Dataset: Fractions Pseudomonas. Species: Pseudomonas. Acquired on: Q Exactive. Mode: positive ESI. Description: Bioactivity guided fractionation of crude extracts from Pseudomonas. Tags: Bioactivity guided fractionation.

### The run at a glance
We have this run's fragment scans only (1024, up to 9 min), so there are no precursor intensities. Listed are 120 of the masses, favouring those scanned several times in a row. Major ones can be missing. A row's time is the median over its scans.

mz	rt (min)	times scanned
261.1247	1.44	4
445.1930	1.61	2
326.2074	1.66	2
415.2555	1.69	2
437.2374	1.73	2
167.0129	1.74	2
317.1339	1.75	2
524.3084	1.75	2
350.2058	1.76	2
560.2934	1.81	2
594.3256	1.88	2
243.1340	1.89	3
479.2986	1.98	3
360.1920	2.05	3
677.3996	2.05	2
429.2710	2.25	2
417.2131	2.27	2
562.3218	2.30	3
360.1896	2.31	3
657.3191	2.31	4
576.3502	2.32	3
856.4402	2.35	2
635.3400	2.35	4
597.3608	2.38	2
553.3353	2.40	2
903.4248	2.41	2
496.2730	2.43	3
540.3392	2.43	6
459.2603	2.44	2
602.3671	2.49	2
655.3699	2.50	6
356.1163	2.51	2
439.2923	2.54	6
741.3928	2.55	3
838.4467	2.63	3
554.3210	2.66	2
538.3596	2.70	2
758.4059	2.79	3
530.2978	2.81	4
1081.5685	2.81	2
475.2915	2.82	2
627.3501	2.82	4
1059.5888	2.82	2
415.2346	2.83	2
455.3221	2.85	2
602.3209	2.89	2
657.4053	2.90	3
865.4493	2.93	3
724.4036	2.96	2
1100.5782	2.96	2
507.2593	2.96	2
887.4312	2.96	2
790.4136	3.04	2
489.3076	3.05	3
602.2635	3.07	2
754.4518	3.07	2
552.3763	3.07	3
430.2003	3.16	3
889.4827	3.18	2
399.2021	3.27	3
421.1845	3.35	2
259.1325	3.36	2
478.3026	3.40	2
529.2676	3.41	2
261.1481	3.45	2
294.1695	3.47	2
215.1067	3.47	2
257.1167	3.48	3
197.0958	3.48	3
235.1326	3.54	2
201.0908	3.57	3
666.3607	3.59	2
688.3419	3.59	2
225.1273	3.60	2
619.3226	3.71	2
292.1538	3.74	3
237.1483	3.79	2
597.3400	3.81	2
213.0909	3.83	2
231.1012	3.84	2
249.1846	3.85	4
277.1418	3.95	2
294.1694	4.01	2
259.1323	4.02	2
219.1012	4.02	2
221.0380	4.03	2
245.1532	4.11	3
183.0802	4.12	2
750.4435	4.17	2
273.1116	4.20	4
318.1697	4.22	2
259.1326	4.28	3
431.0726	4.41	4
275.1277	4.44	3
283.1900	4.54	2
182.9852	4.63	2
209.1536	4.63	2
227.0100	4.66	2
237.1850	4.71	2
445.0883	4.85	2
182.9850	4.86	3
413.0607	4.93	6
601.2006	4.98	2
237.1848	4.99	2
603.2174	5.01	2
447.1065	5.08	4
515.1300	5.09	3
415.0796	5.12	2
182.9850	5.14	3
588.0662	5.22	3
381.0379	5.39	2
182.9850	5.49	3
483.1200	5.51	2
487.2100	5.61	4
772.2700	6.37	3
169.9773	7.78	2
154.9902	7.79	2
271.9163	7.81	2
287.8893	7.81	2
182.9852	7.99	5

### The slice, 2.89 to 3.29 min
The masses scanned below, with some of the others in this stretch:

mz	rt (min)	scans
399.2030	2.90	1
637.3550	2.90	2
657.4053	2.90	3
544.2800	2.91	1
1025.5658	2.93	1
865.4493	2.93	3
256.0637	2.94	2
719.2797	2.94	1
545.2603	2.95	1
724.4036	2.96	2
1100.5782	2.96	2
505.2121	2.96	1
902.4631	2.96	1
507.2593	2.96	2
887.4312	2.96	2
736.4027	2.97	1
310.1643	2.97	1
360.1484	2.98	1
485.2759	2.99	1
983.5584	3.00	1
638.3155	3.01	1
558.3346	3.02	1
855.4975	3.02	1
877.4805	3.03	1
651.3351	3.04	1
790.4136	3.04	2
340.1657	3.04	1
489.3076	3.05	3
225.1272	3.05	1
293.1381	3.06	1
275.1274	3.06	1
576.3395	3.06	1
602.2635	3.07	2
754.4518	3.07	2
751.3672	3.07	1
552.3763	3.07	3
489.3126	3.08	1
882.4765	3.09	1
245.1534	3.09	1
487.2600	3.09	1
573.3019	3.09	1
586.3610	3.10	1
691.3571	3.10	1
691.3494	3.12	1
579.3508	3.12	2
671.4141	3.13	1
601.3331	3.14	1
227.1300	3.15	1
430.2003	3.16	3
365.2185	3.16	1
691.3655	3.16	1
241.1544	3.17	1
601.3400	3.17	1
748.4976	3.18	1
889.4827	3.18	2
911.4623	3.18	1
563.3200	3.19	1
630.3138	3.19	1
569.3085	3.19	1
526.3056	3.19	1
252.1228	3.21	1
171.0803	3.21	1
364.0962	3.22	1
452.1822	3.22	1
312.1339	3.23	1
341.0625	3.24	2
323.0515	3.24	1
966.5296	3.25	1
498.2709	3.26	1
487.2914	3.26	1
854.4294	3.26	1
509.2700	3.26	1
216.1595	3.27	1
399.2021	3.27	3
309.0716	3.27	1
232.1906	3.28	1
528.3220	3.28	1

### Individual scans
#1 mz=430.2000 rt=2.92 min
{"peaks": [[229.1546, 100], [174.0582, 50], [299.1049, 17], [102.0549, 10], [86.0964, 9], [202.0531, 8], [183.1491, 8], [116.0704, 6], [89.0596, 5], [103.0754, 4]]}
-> Ion C19H32N3O6S+, likely [M+H]+ of C19H31N3O6S; structure open. Confidence 0.90. Likely class: Carboxylic acids and derivatives.
Peak formulas, by exact mass:
86.0964 C5H12N+
89.0596 C4H9O2+
102.0549 C4H8NO2+
116.0704 C5H10NO2+
174.0582 C7H12NO2S+
183.1491 C10H19N2O+
202.0531 C8H12NO3S+
229.1546 C11H21N2O3+
299.1049 C13H19N2O4S+

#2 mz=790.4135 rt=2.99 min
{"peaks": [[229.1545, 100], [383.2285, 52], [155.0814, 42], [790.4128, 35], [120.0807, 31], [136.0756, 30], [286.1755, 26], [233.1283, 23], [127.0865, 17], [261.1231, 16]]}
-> Likely CCC(C)C(NC(=O)C1CCCN1C(=O)CNC(=O)C1CCCN1C(=O)C(Cc1ccccc1)NC(=O)C1CCCN1C(=O)C(N)Cc1ccc(O)cc1)C(=O)O or a close isomer (C41H55N7O9, [M+H]+). Confidence 0.72.
Peak formulas, by exact mass:
120.0807 C8H10N+
127.0865 C6H11N2O+
136.0756 C8H10NO+
155.0814 C7H11N2O2+
229.1545 C11H21N2O3+
233.1283 C13H17N2O2+
261.1231 C14H17N2O3+
286.1755 C13H24N3O4+
790.4128 C41H56N7O9+ precursor

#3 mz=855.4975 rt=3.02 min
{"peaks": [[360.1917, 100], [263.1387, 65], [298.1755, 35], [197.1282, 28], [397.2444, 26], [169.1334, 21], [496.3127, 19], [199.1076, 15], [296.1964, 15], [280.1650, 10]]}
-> [M+H]+ of C43H66N8O10; a weak lead is CC(C)C(NC(=O)C(NC(=O)C1CCCN1C(=O)C(N)C(C)O)C(C)C)C(=O)NC(C(=O)N1CCCC1C(=O)N1CCCC1C(=O)NC(Cc1ccccc1)C(=O)O)C(C)C or something close to it. Confidence 0.64. Likely class: Polypeptides.
Peak formulas, by exact mass:
169.1334 C9H17N2O+
197.1282 C10H17N2O2+
199.1076 C9H15N2O3+
263.1387 C14H19N2O3+
280.1650 C14H22N3O3+
296.1964 C15H26N3O3+
298.1755 C14H24N3O4+

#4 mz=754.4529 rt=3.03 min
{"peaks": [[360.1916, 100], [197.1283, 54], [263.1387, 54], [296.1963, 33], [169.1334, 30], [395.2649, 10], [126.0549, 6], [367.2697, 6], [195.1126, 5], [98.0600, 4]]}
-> Ion C39H60N7O8+, likely [M+H]+ of C39H59N7O8; structure open. Confidence 0.88. Likely class: Polypeptides.
Chance of each structure for C39H59N7O8 [M+H]+:
CC(C)C(N)C(=O)N1CCCC1C(=O)NC(C(=O)NC(C(=O)N1CCCC1C(=O)N1CCCC1C(=O)NC(Cc1ccccc1)C(=O)O)C(C)C)C(C)C (in silico) (12%)
other (88%)
Peak formulas, by exact mass:
98.0600 C5H8NO+
126.0549 C6H8NO2+
169.1334 C9H17N2O+
195.1126 C10H15N2O2+
197.1283 C10H17N2O2+
263.1387 C14H19N2O3+
296.1963 C15H26N3O3+

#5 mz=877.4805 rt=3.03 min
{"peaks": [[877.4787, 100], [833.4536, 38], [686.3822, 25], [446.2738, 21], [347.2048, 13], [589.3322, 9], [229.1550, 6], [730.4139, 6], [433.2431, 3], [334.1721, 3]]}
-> Comes out with scan 3, and together they fit one molecule, C43H66N8O10, as [M+H]+ there and [M+Na]+ here. The ion is then C43H66N8NaO10+.
Chance of each structure for C43H66N8O10 [M+Na]+:
CC(C)C(NC(=O)C(NC(=O)C1CCCN1C(=O)C(N)C(C)O)C(C)C)C(=O)NC(C(=O)N1CCCC1C(=O)N1CCCC1C(=O)NC(Cc1ccccc1)C(=O)O)C(C)C (48%)
other (52%)

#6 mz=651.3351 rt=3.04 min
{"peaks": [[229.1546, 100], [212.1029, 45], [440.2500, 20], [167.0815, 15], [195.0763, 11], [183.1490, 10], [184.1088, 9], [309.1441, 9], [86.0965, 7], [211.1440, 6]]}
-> Ion C30H47N6O10+, likely [M+H]+ of C30H46N6O10; structure open. Confidence 0.97.
Peak formulas, by exact mass:
86.0965 C5H12N+
167.0815 C8H11N2O2+
183.1490 C10H19N2O+
184.1088 C8H14N3O2+
195.0763 C9H11N2O3+
211.1440 C11H19N2O2+
212.1029 C9H14N3O3+
229.1546 C11H21N2O3+

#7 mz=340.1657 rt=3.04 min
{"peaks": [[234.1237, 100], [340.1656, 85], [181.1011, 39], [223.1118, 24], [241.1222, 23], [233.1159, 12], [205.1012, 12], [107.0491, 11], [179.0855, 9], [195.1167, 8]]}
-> Tentative composition C19H22N3O3+. Confidence 0.54.
Peak formulas, by exact mass:
107.0491 C7H7O+
179.0855 C14H11+
181.1011 C14H13+
195.1167 C15H15+
205.1012 C16H13+
223.1118 C16H15O+
234.1237 C12H16N3O2+
241.1222 C16H17O2+ (C3H5N3O lost)
340.1656 C19H22N3O3+ precursor

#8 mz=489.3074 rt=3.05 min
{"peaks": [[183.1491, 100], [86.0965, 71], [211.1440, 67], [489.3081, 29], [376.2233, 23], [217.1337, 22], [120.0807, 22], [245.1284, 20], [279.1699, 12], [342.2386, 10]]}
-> Ion C26H41N4O5+, likely [M+H]+ of C26H40N4O5; structure open. Confidence 1.00. Likely class: Polypeptides.
Peak formulas, by exact mass:
86.0965 C5H12N+
120.0807 C8H10N+
183.1491 C10H19N2O+
211.1440 C11H19N2O2+
217.1337 C13H17N2O+
245.1284 C14H17N2O2+
279.1699 C15H23N2O3+
342.2386 C17H32N3O4+
376.2233 C20H30N3O4+
489.3081 C26H41N4O5+ precursor

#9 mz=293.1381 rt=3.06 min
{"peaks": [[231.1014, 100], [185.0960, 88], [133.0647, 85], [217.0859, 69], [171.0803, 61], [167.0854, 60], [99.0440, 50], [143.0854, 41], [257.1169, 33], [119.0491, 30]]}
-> Ion formula C16H21O5+; adduct and structure open. Confidence 0.98.
Peak formulas, by exact mass:
99.0440 C5H7O2+
119.0491 C8H7O+
133.0647 C9H9O+
143.0854 C11H11+
167.0854 C13H11+
171.0803 C12H11O+
185.0960 C13H13O+
217.0859 C13H13O3+ (C3H8O2 lost)
231.1014 C14H15O3+ (C2H6O2 lost)
257.1169 C16H17O3+ (2 H2O lost)

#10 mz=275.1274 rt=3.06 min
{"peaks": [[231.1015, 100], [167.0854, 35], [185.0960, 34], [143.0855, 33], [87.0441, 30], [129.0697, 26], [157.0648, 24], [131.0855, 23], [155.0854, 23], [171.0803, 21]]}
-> Ion formula C16H19O4+; adduct and structure open. Confidence 0.99.
Peak formulas, by exact mass:
87.0441 C4H7O2+
129.0697 C10H9+
131.0855 C10H11+
143.0855 C11H11+
155.0854 C12H11+
157.0648 C11H9O+
167.0854 C13H11+
171.0803 C12H11O+
185.0960 C13H13O+ (C3H6O3 lost)
231.1015 C14H15O3+ (C2H4O lost)

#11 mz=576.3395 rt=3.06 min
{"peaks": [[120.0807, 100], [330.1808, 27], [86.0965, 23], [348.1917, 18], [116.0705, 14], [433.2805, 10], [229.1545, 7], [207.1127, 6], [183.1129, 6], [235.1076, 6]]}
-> Ion C29H46N5O7+, likely [M+H]+ of C29H45N5O7; structure open. Confidence 1.00. Likely class: Polypeptides.
Chance of each structure for C29H45N5O7 [M+H]+:
CCC(C)C(NC(=O)C(CC(C)C)NC(=O)C(CO)NC(=O)C(N)Cc1ccccc1)C(=O)N1CCCC1C(=O)O (in silico) (6%)
CCC(C)C(NC(=O)C(N)Cc1ccccc1)C(=O)NC(CO)C(=O)NC(C(=O)N1CCCC1C(=O)O)C(C)CC (in silico) (4%)
other (90%)
Peak formulas, by exact mass:
86.0965 C5H12N+
116.0705 C5H10NO2+
120.0807 C8H10N+
183.1129 C9H15N2O2+
207.1127 C11H15N2O2+
229.1545 C11H21N2O3+
235.1076 C12H15N2O3+
330.1808 C18H24N3O3+
348.1917 C18H26N3O4+
433.2805 C23H37N4O4+

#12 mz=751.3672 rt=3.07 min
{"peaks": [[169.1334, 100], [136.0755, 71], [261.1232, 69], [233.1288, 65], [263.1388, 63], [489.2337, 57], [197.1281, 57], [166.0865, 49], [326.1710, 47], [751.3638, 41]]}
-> Likely CC(C)C(NC(=O)C1CCCN1C(=O)C(N)Cc1ccc(O)cc1)C(=O)NC(CCC(=O)O)C(=O)N1CCCC1C(=O)NC(Cc1ccccc1)C(=O)O or a close isomer (C38H50N6O10, [M+H]+). Confidence 0.79. Likely class: Carboxylic acids and derivatives.
Peak formulas, by exact mass:
136.0755 C8H10NO+
166.0865 C9H12NO2+
169.1334 C9H17N2O+
197.1281 C10H17N2O2+
233.1288 C13H17N2O2+
261.1232 C14H17N2O3+
263.1388 C14H19N2O3+
326.1710 C15H24N3O5+
489.2337 C24H33N4O7+
751.3638 C38H51N6O10+ precursor

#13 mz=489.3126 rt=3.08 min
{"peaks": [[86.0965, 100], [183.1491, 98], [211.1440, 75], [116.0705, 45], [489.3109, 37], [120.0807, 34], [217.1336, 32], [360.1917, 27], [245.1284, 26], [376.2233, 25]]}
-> Low-mass fragments fit 120.0807 C8H10N+, 116.0705 C5H10NO2+, 86.0965 C5H12N+. No formula scored well. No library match.

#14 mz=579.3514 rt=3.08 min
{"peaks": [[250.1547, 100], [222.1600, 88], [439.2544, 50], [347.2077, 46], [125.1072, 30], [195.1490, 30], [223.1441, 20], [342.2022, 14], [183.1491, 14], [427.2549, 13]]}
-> Low-mass fragments fit 125.1072 C7H13N2+. Ranked ion formulas (unconfirmed): C28H47N6O7+ 0.10. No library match.

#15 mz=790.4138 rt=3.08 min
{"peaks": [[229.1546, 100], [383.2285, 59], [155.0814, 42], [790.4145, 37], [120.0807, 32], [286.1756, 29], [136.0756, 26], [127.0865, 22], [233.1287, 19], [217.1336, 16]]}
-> Likely CCC(C)C(NC(=O)C1CCCN1C(=O)CNC(=O)C1CCCN1C(=O)C(Cc1ccccc1)NC(=O)C1CCCN1C(=O)C(N)Cc1ccc(O)cc1)C(=O)O or a close isomer (C41H55N7O9, [M+H]+). Confidence 0.76.
Peak formulas, by exact mass:
120.0807 C8H10N+
127.0865 C6H11N2O+
136.0756 C8H10NO+
155.0814 C7H11N2O2+
217.1336 C13H17N2O+
229.1546 C11H21N2O3+
233.1287 C13H17N2O2+
286.1756 C13H24N3O4+
790.4145 C41H56N7O9+ precursor

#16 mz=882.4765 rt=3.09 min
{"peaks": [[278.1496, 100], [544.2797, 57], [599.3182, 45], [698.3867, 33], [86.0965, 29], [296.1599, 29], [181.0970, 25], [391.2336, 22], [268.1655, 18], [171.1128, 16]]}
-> Low-mass fragments fit 171.1128 C8H15N2O2+, 86.0965 C5H12N+. No formula scored well. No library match.

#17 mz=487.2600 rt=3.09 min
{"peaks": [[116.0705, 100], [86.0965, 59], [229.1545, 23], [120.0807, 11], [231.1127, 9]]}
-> Low-mass fragments fit 120.0807 C8H10N+, 116.0705 C5H10NO2+, 86.0965 C5H12N+. Ranked ion formulas (unconfirmed): C30H35N2O4+ 0.23. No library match.

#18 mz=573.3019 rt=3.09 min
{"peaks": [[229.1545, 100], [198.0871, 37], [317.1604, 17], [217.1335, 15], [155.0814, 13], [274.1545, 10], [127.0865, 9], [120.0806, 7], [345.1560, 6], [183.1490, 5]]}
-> Ion C28H41N6O7+, likely [M+H]+ of C28H40N6O7; structure open. Confidence 1.00.
Peak formulas, by exact mass:
120.0806 C8H10N+
127.0865 C6H11N2O+
155.0814 C7H11N2O2+
183.1490 C10H19N2O+
198.0871 C8H12N3O3+
217.1335 C13H17N2O+
229.1545 C11H21N2O3+
274.1545 C15H20N3O2+
345.1560 C17H21N4O4+

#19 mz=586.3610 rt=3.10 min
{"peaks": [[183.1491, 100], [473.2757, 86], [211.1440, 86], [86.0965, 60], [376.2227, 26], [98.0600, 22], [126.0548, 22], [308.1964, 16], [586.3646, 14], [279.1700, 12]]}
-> Ion C31H48N5O6+, likely [M+H]+ of C31H47N5O6; structure open. Confidence 0.97. Likely class: Polypeptides.
Chance of each structure for C31H47N5O6 [M+H]+:
CCC(C)C(N)C(=O)N1CCCC1C(=O)N1CCCC1C(=O)NC(CC(C)C)C(=O)NC(Cc1ccccc1)C(=O)O (in silico) (8%)
CC(C)CC(N)C(=O)N1CCCC1C(=O)N1CCCC1C(=O)NC(CC(C)C)C(=O)NC(Cc1ccccc1)C(=O)O (in silico) (5%)
other (87%)
Peak formulas, by exact mass:
86.0965 C5H12N+
98.0600 C5H8NO+
126.0548 C6H8NO2+
183.1491 C10H19N2O+
211.1440 C11H19N2O2+
279.1700 C15H23N2O3+
308.1964 C16H26N3O3+
376.2227 C20H30N3O4+
473.2757 C25H37N4O5+
586.3646 C31H48N5O6+ precursor

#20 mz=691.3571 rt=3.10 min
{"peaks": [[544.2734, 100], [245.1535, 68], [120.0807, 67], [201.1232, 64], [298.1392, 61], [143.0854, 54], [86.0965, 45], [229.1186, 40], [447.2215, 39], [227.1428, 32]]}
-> Low-mass fragments fit 143.0854 C11H11+, 120.0807 C8H10N+, 86.0965 C5H12N+. No formula scored well. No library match.

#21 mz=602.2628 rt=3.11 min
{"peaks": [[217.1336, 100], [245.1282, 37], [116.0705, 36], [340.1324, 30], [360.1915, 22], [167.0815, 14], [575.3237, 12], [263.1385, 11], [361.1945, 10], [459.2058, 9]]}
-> Ion C29H40N5O7S+, likely [M+H]+ of C29H39N5O7S; structure open. Confidence 0.99.
Chance of each structure for C29H39N5O7S [M+H]+:
CSCCC(NC(=O)C1CCC(=O)N1)C(=O)N1CCCC1C(=O)NC(Cc1ccccc1)C(=O)N1CCCC1C(=O)O (in silico) (22%)
other (78%)
Peak formulas, by exact mass:
116.0705 C5H10NO2+
167.0815 C8H11N2O2+
217.1336 C13H17N2O+
245.1282 C14H17N2O2+
263.1385 C14H19N2O3+
340.1324 C15H22N3O4S+
459.2058 C23H31N4O4S+

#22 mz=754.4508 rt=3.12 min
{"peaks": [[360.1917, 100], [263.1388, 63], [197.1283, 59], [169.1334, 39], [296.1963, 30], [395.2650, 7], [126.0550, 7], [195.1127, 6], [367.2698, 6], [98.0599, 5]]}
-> Ion C39H60N7O8+, likely [M+H]+ of C39H59N7O8; structure open. Confidence 0.88. Likely class: Polypeptides.
Chance of each structure for C39H59N7O8 [M+H]+:
CC(C)C(N)C(=O)N1CCCC1C(=O)NC(C(=O)NC(C(=O)N1CCCC1C(=O)N1CCCC1C(=O)NC(Cc1ccccc1)C(=O)O)C(C)C)C(C)C (in silico) (12%)
other (88%)
Peak formulas, by exact mass:
98.0599 C5H8NO+
126.0550 C6H8NO2+
169.1334 C9H17N2O+
195.1127 C10H15N2O2+
197.1283 C10H17N2O2+
263.1388 C14H19N2O3+
296.1963 C15H26N3O3+

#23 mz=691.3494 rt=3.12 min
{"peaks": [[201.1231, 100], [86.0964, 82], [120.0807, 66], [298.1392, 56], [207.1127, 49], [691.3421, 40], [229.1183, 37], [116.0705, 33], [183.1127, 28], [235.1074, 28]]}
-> Low-mass fragments fit 120.0807 C8H10N+, 116.0705 C5H10NO2+, 86.0964 C5H12N+. No formula scored well. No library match.

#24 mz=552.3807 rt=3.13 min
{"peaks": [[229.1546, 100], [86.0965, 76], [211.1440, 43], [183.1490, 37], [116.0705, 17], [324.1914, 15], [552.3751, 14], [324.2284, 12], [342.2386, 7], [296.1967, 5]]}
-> Low-mass fragments fit 116.0705 C5H10NO2+, 86.0965 C5H12N+. No formula scored well. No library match.

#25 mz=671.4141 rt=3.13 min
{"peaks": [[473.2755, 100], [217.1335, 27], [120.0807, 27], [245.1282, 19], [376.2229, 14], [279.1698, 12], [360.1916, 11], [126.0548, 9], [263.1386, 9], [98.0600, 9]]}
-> Ion C35H55N6O7+, likely [M+H]+ of C35H54N6O7; structure open. Confidence 1.00. Likely class: Polypeptides.
Chance of each structure for C35H54N6O7 [M+H]+:
CC(C)CC(NC(=O)C(Cc1ccccc1)NC(=O)C1CCCN1C(=O)C1CCCN1C(=O)C(NC(=O)C(N)C(C)C)C(C)C)C(=O)O (47%)
CCC(C)C(NC(=O)C(Cc1ccccc1)NC(=O)C1CCCN1C(=O)C1CCCN1C(=O)C(NC(=O)C(N)C(C)C)C(C)C)C(=O)O (in silico) (3%)
other (50%)
Peak formulas, by exact mass:
98.0600 C5H8NO+
120.0807 C8H10N+
126.0548 C6H8NO2+
217.1335 C13H17N2O+
245.1282 C14H17N2O2+
263.1386 C14H19N2O3+
279.1698 C15H23N2O3+
360.1916 C19H26N3O4+
376.2229 C20H30N3O4+
473.2755 C25H37N4O5+

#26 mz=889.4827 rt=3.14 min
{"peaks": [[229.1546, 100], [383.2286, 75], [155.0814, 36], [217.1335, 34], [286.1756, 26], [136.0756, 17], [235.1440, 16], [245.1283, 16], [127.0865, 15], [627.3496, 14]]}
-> [M+H]+ of C46H64N8O10; a weak lead is CCC(C)C(NC(=O)C1CCCN1C(=O)CNC(=O)C1CCCN1C(=O)C(Cc1ccccc1)NC(=O)C1CCCN1C(=O)C(Cc1ccc(O)cc1)NC(=O)C(N)C(C)C)C(=O)O or something close to it. Confidence 0.51. Likely class: Carboxylic acids and derivatives.
Chance of each structure for C46H64N8O10 [M+H]+:
CCC(C)C(NC(=O)C1CCCN1C(=O)CNC(=O)C1CCCN1C(=O)C(Cc1ccccc1)NC(=O)C1CCCN1C(=O)C(Cc1ccc(O)cc1)NC(=O)C(N)C(C)C)C(=O)O (37%)
CCC(C)C(NC(=O)C1CCCN1C(=O)CNC(=O)C1CCCN1C(=O)C(Cc1ccccc1)NC(=O)C1CCCN1C(=O)C(NC(=O)C(N)Cc1ccc(O)cc1)C(C)C)C(=O)O (in silico) (3%)
other (60%)
Peak formulas, by exact mass:
127.0865 C6H11N2O+
136.0756 C8H10NO+
155.0814 C7H11N2O2+
217.1335 C13H17N2O+
229.1546 C11H21N2O3+
235.1440 C13H19N2O2+
245.1283 C14H17N2O2+
286.1756 C13H24N3O4+

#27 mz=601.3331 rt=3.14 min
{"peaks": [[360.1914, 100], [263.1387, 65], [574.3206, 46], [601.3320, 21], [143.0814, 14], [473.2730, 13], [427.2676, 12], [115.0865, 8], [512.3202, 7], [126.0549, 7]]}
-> Tentative composition C30H45N6O7+. Confidence 0.57.
Peak formulas, by exact mass:
115.0865 C5H11N2O+
126.0549 C6H8NO2+
143.0814 C6H11N2O2+
263.1387 C14H19N2O3+
360.1914 C19H26N3O4+
574.3206 C29H44N5O7+ (HCN lost)
601.3320 C30H45N6O7+ precursor

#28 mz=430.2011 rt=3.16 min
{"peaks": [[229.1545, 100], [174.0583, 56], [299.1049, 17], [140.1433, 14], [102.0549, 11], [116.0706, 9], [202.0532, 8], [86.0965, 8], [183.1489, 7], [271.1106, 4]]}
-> Ion C19H32N3O6S+, likely [M+H]+ of C19H31N3O6S; structure open. Confidence 0.90. Likely class: Carboxylic acids and derivatives.
Peak formulas, by exact mass:
86.0965 C5H12N+
102.0549 C4H8NO2+
116.0706 C5H10NO2+
140.1433 C9H18N+
174.0583 C7H12NO2S+
183.1489 C10H19N2O+
202.0532 C8H12NO3S+
229.1545 C11H21N2O3+
271.1106 C12H19N2O3S+
299.1049 C13H19N2O4S+

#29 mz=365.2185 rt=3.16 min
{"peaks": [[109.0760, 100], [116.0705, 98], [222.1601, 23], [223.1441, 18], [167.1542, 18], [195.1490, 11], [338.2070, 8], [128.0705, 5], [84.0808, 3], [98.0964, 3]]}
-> Ion C18H29N4O4+, likely [M+H]+ of C18H28N4O4; structure open. Confidence 0.93.
Peak formulas, by exact mass:
109.0760 C6H9N2+
116.0705 C5H10NO2+
128.0705 C6H10NO2+
167.1542 C10H19N2+
195.1490 C11H19N2O+
222.1601 C12H20N3O+
223.1441 C12H19N2O2+
338.2070 C17H28N3O4+ (HCN lost)

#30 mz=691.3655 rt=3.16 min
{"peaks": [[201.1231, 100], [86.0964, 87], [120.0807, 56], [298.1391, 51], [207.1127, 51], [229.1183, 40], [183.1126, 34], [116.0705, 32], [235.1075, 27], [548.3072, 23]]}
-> Ion C33H51N6O10+, likely [M+H]+ of C33H50N6O10; structure open. Confidence 0.97. Likely class: Polypeptides.
Peak formulas, by exact mass:
86.0964 C5H12N+
116.0705 C5H10NO2+
120.0807 C8H10N+
183.1126 C9H15N2O2+
201.1231 C9H17N2O3+
207.1127 C11H15N2O2+
235.1075 C12H15N2O3+
298.1391 C13H20N3O5+
548.3072 C27H42N5O7+

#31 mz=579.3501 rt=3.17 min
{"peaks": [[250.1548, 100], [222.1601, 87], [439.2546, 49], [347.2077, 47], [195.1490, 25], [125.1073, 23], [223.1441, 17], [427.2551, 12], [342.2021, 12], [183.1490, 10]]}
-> Low-mass fragments fit 125.1073 C7H13N2+. Ranked ion formulas (unconfirmed): C28H47N6O7+ 0.29. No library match.

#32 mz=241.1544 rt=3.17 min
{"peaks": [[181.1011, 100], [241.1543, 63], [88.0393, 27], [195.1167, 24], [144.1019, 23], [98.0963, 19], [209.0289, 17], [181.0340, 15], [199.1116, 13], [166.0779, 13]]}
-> Tentative composition C12H21N2O3+. Some main peaks are unassigned, so the spectrum may be mixed.

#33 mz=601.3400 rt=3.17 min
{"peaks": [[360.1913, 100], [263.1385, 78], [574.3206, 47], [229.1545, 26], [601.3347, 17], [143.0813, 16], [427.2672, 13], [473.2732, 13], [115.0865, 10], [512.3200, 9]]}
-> Low-mass fragments fit 143.0813 C6H11N2O2+, 115.0865 C5H11N2O+. No formula scored well. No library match.

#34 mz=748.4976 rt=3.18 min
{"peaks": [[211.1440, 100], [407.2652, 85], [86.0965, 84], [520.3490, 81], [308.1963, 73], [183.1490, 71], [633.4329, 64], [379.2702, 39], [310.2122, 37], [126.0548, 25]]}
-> Ion C38H66N7O8+, likely [M+H]+ of C38H65N7O8; structure open. Confidence 0.99. Likely class: Polypeptides.
Peak formulas, by exact mass:
86.0965 C5H12N+
126.0548 C6H8NO2+
183.1490 C10H19N2O+
211.1440 C11H19N2O2+
308.1963 C16H26N3O3+
310.2122 C16H28N3O3+
520.3490 C27H46N5O5+

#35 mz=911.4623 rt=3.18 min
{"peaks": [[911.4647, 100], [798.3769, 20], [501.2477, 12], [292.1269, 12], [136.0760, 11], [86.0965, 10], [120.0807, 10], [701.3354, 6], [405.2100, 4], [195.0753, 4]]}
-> Elutes with scan 26, and together they fit one molecule, C46H64N8O10, as [M+H]+ there and [M+Na]+ here. [M+Na]+ of C46H64N8O10; a weak lead is CCC(C)C(NC(=O)C1CCCN1C(=O)CNC(=O)C1CCCN1C(=O)C(Cc1ccccc1)NC(=O)C1CCCN1C(=O)C(Cc1ccc(O)cc1)NC(=O)C(N)C(C)C)C(=O)O or something close to it. Confidence 0.50. Likely class: Carboxylic acids and derivatives. This ion alone may not settle the call.
Peak formulas, by exact mass:
86.0965 C5H12N+
120.0807 C8H10N+
136.0760 C8H10NO+
798.3769 C40H53N7NaO9+
911.4647 C46H64N8NaO10+ precursor

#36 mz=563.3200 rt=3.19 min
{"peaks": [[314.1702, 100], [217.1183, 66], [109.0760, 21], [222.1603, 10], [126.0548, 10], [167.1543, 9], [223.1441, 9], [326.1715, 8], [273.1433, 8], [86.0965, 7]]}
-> Low-mass fragments fit 167.1543 C10H19N2+, 109.0760 C6H9N2+, 86.0965 C5H12N+. No formula scored well. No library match.

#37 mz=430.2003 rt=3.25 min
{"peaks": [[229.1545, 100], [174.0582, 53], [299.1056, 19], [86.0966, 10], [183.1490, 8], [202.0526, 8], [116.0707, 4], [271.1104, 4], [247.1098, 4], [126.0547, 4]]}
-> Ion C19H32N3O6S+, likely [M+H]+ of C19H31N3O6S; structure open. Confidence 0.92. Likely class: Carboxylic acids and derivatives.
Peak formulas, by exact mass:
86.0966 C5H12N+
116.0707 C5H10NO2+
174.0582 C7H12NO2S+
183.1490 C10H19N2O+
202.0526 C8H12NO3S+
229.1545 C11H21N2O3+
271.1104 C12H19N2O3S+
299.1056 C13H19N2O4S+

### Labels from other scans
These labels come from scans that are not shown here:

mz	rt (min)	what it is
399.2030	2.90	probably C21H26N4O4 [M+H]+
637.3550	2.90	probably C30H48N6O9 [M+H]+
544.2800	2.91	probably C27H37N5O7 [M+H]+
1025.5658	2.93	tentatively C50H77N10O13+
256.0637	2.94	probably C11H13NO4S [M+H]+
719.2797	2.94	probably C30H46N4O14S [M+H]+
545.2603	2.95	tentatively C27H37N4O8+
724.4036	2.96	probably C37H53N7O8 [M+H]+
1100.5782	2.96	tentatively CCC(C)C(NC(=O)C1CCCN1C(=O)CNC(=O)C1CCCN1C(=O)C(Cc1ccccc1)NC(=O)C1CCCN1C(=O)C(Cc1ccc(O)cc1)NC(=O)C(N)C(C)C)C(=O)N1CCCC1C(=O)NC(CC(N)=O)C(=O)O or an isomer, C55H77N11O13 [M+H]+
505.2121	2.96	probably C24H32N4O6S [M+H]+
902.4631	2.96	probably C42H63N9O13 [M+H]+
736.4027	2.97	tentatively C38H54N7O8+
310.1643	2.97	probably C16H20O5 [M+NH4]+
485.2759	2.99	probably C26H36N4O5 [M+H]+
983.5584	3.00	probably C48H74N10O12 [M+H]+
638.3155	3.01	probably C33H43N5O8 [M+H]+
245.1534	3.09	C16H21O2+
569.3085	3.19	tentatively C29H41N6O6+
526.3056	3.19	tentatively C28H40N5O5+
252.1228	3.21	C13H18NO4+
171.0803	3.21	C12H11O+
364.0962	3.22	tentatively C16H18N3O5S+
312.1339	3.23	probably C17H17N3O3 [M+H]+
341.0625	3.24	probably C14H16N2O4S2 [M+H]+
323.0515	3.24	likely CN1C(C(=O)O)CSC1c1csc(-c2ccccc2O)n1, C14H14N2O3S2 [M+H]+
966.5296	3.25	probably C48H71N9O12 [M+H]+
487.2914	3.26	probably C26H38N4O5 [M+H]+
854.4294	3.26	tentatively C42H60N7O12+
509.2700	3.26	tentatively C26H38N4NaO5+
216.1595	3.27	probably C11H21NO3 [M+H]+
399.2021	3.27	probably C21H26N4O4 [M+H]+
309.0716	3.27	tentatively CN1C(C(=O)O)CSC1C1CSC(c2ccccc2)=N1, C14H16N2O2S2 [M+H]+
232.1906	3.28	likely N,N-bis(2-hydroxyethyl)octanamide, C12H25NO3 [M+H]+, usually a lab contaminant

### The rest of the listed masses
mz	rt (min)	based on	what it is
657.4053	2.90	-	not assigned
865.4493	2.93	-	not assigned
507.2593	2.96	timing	probably [M+Na]+ of the molecule that gives 485.2759 (C26H36N4O5)
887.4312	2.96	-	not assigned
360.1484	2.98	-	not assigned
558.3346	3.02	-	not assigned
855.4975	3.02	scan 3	tentatively CC(C)C(NC(=O)C(NC(=O)C1CCCN1C(=O)C(N)C(C)O)C(C)C)C(=O)NC(C(=O)N1CCCC1C(=O)N1CCCC1C(=O)NC(Cc1ccccc1)C(=O)O)C(C)C or an isomer, C43H66N8O10 [M+H]+
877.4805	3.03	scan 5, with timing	probably [M+Na]+ of the molecule that gives 855.4975 (C43H66N8O10)
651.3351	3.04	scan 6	probably C30H46N6O10 [M+H]+
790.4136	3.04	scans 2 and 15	likely CCC(C)C(NC(=O)C1CCCN1C(=O)CNC(=O)C1CCCN1C(=O)C(Cc1ccccc1)NC(=O)C1CCCN1C(=O)C(N)Cc1ccc(O)cc1)C(=O)O or an isomer, C41H55N7O9 [M+H]+
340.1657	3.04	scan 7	tentatively C19H22N3O3+
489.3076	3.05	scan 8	probably C26H40N4O5 [M+H]+
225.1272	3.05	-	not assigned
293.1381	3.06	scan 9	C16H21O5+
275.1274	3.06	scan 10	C16H19O4+
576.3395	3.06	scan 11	probably C29H45N5O7 [M+H]+
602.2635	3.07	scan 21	probably C29H39N5O7S [M+H]+
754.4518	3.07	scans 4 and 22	probably C39H59N7O8 [M+H]+
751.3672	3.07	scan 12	likely CC(C)C(NC(=O)C1CCCN1C(=O)C(N)Cc1ccc(O)cc1)C(=O)NC(CCC(=O)O)C(=O)N1CCCC1C(=O)NC(Cc1ccccc1)C(=O)O or an isomer, C38H50N6O10 [M+H]+
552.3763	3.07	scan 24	not assigned
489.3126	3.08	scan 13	not assigned
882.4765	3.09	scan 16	not assigned
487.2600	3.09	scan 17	not assigned
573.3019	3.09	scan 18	probably C28H40N6O7 [M+H]+
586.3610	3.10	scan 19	probably C31H47N5O6 [M+H]+
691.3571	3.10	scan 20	not assigned
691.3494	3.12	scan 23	not assigned
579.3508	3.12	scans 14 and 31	not assigned
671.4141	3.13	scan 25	probably C35H54N6O7 [M+H]+
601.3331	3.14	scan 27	tentatively C30H45N6O7+
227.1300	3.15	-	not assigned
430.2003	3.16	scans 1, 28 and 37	probably C19H31N3O6S [M+H]+
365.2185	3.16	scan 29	probably C18H28N4O4 [M+H]+
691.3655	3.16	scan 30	probably C33H50N6O10 [M+H]+
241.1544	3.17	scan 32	tentatively C12H21N2O3+ (the spectrum may be mixed)
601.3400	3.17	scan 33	not assigned
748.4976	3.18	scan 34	probably C38H65N7O8 [M+H]+
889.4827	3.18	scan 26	tentatively CCC(C)C(NC(=O)C1CCCN1C(=O)CNC(=O)C1CCCN1C(=O)C(Cc1ccccc1)NC(=O)C1CCCN1C(=O)C(Cc1ccc(O)cc1)NC(=O)C(N)C(C)C)C(=O)O or an isomer, C46H64N8O10 [M+H]+
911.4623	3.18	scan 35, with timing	probably [M+Na]+ of the molecule that gives 889.4827 (C46H64N8O10)
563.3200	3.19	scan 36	not assigned
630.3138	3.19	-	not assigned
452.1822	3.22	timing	probably [M+Na]+ of the molecule that gives 430.2003 (C19H31N3O6S)
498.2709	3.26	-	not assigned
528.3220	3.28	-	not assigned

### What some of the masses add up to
- At 2.99 min, 2 masses probably come from one molecule, C26H36N4O5: 485.2759 [M+H]+ and 507.2593 [M+Na]+.
- At 3.02 min, 2 masses probably come from one molecule, tentatively CC(C)C(NC(=O)C(NC(=O)C1CCCN1C(=O)C(N)C(C)O)C(C)C)C(=O)NC(C(=O)N1CCCC1C(=O)N1CCCC1C(=O)NC(Cc1ccccc1)C(=O)O)C(C)C or an isomer (C43H66N8O10): 855.4975 [M+H]+ and 877.4805 [M+Na]+.
- At 3.16 min, 2 masses probably come from one molecule, C19H31N3O6S: 430.2003 [M+H]+ and 452.1822 [M+Na]+.
- At 3.18 min, 2 masses probably come from one molecule, tentatively CCC(C)C(NC(=O)C1CCCN1C(=O)CNC(=O)C1CCCN1C(=O)C(Cc1ccccc1)NC(=O)C1CCCN1C(=O)C(Cc1ccc(O)cc1)NC(=O)C(N)C(C)C)C(=O)O or an isomer (C46H64N8O10): 889.4827 [M+H]+ and 911.4623 [M+Na]+.